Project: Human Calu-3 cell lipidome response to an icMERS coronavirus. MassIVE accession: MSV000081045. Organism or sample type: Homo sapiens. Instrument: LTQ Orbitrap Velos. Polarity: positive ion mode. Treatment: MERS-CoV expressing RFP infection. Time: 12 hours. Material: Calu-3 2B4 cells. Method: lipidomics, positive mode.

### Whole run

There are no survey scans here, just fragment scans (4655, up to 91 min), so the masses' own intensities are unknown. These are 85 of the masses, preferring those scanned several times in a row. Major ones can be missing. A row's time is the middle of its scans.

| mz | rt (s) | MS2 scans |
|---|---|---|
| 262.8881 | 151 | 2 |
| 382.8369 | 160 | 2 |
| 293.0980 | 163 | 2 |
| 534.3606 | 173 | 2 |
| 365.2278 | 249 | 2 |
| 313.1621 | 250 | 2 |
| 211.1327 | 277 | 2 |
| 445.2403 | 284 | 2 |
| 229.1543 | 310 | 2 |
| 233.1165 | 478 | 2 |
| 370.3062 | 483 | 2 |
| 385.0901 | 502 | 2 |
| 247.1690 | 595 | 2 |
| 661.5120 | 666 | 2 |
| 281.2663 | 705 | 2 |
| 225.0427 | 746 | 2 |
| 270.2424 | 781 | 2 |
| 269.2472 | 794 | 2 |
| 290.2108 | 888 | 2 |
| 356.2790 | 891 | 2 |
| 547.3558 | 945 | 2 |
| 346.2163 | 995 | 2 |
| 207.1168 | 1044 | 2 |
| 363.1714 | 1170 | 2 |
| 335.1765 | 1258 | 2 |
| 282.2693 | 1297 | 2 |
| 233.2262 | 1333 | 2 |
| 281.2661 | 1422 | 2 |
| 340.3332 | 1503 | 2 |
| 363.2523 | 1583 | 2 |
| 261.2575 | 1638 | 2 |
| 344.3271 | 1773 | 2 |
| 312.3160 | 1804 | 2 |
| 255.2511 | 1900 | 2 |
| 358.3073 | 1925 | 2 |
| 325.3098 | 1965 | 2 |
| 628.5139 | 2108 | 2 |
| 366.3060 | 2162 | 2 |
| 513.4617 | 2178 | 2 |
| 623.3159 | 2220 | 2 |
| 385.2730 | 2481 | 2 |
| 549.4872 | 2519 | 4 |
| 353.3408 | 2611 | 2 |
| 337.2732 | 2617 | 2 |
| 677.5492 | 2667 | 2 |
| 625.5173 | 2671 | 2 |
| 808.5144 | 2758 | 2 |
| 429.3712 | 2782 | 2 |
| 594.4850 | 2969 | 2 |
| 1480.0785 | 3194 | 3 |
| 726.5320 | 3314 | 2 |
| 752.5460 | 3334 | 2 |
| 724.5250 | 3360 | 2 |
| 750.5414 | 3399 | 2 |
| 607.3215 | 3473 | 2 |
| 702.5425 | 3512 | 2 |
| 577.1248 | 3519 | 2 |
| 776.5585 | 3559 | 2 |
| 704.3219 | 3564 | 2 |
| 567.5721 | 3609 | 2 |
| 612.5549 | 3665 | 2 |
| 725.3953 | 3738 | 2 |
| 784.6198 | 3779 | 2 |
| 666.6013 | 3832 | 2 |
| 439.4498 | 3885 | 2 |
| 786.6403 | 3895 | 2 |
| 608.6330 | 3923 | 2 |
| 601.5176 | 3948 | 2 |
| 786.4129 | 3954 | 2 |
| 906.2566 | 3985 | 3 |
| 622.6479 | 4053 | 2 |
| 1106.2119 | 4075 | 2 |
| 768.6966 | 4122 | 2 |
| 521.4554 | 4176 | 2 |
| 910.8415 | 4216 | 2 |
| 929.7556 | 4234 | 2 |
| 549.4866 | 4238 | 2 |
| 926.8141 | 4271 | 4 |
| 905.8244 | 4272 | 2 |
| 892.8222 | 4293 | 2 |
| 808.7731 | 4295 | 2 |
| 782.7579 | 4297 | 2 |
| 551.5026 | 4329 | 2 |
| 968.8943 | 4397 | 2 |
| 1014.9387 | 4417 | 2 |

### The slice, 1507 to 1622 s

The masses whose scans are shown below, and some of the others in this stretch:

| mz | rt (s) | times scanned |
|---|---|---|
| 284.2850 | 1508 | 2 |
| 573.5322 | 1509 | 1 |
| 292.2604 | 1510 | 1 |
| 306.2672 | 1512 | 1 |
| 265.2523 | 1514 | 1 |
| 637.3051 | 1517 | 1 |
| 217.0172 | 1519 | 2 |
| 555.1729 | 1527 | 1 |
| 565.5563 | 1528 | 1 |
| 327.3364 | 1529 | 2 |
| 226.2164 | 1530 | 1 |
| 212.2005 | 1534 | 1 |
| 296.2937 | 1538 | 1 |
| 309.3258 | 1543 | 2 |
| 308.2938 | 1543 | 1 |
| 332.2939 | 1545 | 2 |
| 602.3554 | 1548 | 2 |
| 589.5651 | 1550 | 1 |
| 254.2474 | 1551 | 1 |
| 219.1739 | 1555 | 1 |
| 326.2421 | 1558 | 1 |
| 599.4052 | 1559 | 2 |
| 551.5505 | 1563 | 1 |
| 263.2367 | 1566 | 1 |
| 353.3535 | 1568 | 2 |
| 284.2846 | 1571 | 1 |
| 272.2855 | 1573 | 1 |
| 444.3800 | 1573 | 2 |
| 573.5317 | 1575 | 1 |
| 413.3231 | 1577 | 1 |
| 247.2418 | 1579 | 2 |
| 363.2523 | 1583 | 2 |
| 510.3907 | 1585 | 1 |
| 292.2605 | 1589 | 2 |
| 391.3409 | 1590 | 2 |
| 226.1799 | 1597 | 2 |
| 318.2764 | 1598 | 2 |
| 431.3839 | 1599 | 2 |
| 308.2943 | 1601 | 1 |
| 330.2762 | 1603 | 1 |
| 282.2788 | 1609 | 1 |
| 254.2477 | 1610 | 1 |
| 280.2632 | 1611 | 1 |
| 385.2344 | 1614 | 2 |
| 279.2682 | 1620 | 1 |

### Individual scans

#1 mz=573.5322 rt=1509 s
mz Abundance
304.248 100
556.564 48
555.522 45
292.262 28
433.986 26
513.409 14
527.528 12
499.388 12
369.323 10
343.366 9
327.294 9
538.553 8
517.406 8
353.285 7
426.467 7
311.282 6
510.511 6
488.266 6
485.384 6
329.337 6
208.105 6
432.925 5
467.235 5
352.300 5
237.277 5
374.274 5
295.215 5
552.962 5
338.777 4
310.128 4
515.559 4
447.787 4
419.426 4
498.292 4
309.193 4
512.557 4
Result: Neutral losses: H2O to 555.522, CH2O2 to 527.528. Ion C35H70N2NaO2+, likely [M+Na]+ of C35H70N2O2; structure open. Another ion of the same compound would help confirm this. Confidence 0.76.

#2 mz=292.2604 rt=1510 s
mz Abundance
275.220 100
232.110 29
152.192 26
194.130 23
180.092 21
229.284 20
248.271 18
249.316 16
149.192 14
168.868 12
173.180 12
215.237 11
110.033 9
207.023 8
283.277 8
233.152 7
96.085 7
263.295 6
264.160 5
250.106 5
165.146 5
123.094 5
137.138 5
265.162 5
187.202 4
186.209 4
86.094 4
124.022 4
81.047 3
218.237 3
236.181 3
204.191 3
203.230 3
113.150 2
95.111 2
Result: Best ion formula, uncertain: C17H35NNaO+. Another ion of the same compound would help confirm this. Much of the strong signal is not assigned to this ion.

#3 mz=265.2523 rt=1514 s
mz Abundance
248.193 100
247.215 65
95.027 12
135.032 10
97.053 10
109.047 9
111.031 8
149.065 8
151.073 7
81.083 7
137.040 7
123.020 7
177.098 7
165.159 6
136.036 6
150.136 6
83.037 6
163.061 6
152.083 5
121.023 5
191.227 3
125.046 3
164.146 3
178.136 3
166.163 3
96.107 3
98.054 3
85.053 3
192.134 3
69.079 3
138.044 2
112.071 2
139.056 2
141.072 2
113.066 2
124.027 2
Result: Ion formula C18H33O+; adduct and structure open. A better scan would help confirm this. Much of the strong signal is not assigned to this ion.

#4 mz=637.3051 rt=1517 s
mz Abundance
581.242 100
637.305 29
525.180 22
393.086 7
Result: Neutral losses: C4H8 to 581.242. Tentative formulas, best first: C28H46N4NaO11+, score 0.08.

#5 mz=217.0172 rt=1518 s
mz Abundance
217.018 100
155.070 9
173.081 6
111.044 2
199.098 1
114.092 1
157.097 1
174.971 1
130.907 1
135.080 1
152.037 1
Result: Small ions: 111.044 C6H7O2+.

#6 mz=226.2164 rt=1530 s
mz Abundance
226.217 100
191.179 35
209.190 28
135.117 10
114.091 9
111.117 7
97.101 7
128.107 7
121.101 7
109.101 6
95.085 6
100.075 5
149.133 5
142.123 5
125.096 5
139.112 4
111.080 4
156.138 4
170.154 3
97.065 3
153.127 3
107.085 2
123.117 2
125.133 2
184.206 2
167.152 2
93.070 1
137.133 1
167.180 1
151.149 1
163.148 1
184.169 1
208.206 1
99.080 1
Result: Fragment formulas: 209.190 C14H25O+, 191.179 C14H23+, 114.091 C6H12NO+, 111.117 C8H15+. Ion formula C14H28NO+; adduct and structure open. Confidence 0.92.

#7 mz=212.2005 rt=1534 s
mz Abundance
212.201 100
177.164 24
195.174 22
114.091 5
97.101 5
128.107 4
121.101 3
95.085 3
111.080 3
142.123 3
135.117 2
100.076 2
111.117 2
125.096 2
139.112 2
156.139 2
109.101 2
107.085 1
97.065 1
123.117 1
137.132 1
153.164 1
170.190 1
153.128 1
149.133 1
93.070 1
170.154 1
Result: Assigned ions: 195.174 C13H23O+, 177.164 C13H21+, 114.091 C6H12NO+, 97.101 C7H13+. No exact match. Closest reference: delta-Tridecalactone, CCCCCCCCC1CCCC(=O)O1 ([M+H]+ 213.1849), shifted by -0.9840 (+HN -O). (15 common, 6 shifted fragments) Likely C13H25NO, observed as [M+H]+. Reads as O replaced by NH (such as acid to amide). The formula is firmer than the structure.

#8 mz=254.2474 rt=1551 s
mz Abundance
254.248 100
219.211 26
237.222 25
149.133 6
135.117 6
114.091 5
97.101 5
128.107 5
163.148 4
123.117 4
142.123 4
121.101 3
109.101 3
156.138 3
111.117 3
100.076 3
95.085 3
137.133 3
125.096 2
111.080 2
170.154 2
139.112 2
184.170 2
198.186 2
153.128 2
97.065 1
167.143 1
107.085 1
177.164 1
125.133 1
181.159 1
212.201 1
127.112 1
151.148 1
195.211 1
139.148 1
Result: Ion C16H32NO+, likely [M+H]+ of C16H31NO; structure open. Confidence 0.91.

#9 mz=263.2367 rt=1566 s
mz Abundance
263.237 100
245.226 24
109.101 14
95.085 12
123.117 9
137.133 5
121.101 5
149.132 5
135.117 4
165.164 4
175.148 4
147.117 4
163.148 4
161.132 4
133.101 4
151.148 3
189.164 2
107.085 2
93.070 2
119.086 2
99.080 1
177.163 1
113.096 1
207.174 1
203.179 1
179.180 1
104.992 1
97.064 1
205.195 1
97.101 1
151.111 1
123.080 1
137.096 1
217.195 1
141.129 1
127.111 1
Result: Ion formula C18H31O+; adduct and structure open. Confidence 1.00.

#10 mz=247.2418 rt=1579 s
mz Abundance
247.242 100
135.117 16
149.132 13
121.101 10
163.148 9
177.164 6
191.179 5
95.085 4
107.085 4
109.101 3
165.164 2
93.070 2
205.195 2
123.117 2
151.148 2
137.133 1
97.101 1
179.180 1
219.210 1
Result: Ion formula C18H31+; adduct and structure open. Confidence 1.00.

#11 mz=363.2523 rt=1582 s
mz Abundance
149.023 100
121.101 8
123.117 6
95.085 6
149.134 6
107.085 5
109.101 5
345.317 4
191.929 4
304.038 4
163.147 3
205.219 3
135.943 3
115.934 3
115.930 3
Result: Ion C22H35O4+, likely [M+H]+ of C22H34O4; structure open. Confidence 0.96.

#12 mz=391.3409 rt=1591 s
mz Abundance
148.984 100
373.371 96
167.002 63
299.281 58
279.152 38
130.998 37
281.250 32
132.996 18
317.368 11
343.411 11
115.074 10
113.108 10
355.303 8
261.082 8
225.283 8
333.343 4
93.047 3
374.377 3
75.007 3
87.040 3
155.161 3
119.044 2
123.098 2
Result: Ion formula C22H47O5+; adduct and structure open. A better scan would help confirm this. Much of the strong signal is not assigned to this ion.

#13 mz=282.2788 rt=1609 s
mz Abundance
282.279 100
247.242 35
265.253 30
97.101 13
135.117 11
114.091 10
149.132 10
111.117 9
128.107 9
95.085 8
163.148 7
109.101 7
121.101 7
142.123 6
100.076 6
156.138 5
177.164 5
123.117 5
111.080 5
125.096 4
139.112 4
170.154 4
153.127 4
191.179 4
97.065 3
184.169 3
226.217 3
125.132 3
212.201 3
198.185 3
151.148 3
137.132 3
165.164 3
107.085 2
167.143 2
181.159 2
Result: Fragment formulas: 265.253 C18H33O+, 247.242 C18H31+, 97.101 C7H13+. FA 18:1 amide, C18H35NO, [M+H]+ (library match).

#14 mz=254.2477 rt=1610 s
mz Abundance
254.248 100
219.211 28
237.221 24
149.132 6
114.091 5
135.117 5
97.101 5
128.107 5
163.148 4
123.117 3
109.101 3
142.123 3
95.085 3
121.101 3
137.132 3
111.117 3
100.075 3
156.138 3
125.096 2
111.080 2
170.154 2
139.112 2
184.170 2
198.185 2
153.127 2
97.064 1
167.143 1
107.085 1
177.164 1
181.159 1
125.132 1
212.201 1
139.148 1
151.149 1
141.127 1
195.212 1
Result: Ion C16H32NO+, likely [M+H]+ of C16H31NO; structure open. Confidence 0.91.

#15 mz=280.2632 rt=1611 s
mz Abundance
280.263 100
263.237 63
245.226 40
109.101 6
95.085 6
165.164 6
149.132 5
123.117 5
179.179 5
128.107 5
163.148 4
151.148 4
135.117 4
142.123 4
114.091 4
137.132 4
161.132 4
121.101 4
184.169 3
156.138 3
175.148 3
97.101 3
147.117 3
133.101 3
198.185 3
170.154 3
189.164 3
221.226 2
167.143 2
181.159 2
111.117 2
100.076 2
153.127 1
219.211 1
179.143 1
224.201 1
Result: Ion formula C18H34NO+; adduct and structure open. Confidence 1.00. Class: Fatty Acyls.

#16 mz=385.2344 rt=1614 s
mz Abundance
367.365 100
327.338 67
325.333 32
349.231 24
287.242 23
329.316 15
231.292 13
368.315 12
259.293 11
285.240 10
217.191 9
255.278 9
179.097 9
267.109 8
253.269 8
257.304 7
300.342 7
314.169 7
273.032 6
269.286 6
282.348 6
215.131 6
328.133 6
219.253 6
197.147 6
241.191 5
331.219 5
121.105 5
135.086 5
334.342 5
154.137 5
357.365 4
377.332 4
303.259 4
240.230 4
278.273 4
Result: Best ion formula, uncertain: C22H34NaO4+. A better scan would help confirm this. Much of the strong signal is not assigned to this ion.

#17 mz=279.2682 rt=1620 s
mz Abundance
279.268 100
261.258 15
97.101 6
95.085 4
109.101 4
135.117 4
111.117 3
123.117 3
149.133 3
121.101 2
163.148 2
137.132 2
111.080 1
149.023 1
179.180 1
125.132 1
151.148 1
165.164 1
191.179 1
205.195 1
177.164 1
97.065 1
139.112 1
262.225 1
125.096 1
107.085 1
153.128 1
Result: Neutral losses: H2O to 261.258. Tentatively the lipid FA 19:1 (C19H36O2, [M+H-H2O]+). Confidence 0.52.

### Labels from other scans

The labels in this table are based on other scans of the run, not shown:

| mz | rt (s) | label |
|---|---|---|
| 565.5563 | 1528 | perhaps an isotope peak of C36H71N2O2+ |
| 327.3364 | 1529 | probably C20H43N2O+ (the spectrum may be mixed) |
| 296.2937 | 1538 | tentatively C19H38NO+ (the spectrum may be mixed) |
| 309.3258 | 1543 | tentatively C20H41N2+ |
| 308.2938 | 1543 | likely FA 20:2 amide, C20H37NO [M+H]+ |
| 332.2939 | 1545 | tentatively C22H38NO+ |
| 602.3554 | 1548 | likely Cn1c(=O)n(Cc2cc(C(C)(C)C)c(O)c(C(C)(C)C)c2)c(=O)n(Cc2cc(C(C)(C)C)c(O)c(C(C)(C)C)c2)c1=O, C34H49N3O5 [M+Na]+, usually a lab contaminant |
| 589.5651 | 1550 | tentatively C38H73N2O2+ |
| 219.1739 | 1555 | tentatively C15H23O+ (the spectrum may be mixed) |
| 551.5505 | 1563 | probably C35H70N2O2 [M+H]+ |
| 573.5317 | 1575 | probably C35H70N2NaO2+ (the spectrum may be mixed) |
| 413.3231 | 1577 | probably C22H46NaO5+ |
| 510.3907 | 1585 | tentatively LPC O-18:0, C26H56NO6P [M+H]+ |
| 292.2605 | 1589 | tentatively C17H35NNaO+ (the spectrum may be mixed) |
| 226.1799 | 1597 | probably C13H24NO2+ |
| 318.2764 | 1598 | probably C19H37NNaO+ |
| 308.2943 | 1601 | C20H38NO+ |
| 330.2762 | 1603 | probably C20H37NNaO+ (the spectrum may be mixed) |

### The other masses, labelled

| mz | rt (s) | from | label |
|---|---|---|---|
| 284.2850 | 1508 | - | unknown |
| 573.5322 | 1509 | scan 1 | probably C35H70N2O2 [M+Na]+ |
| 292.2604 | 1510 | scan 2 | tentatively C17H35NNaO+ (the spectrum may be mixed) |
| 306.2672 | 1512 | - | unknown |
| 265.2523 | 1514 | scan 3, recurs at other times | probably C18H33O+ (the spectrum may be mixed) (perhaps background, or a peak's tail) |
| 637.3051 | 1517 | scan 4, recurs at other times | unknown (perhaps background, or a peak's tail) |
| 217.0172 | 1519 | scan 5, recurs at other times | unknown (perhaps background, or a peak's tail) |
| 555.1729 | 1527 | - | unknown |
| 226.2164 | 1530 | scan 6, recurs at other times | C14H28NO+ (perhaps background, or a peak's tail) |
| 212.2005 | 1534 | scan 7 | probably C13H25NO [M+H]+ |
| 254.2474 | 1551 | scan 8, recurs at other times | probably C16H31NO [M+H]+ (perhaps background, or a peak's tail) |
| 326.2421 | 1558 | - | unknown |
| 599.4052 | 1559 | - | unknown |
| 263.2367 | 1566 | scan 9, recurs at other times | C18H31O+ (perhaps background, or a peak's tail) |
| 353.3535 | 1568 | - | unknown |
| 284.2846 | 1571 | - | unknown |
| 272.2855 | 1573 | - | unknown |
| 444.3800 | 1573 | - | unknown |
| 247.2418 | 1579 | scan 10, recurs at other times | C18H31+ (perhaps background, or a peak's tail) |
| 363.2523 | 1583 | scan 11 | probably C22H34O4 [M+H]+ |
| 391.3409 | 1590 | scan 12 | probably C22H47O5+ (the spectrum may be mixed) |
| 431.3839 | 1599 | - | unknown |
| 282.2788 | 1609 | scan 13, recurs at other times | putatively FA 18:1 amide, C18H35NO [M+H]+, usually a lab contaminant (perhaps background, or a peak's tail) |
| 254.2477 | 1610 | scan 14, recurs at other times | probably C16H31NO [M+H]+ (perhaps background, or a peak's tail) |
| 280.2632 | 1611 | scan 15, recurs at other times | C18H34NO+ (perhaps background, or a peak's tail) |
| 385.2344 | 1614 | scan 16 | tentatively C22H34NaO4+ (the spectrum may be mixed) |
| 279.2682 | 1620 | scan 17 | tentatively FA 19:1, C19H36O2 [M+H-H2O]+ |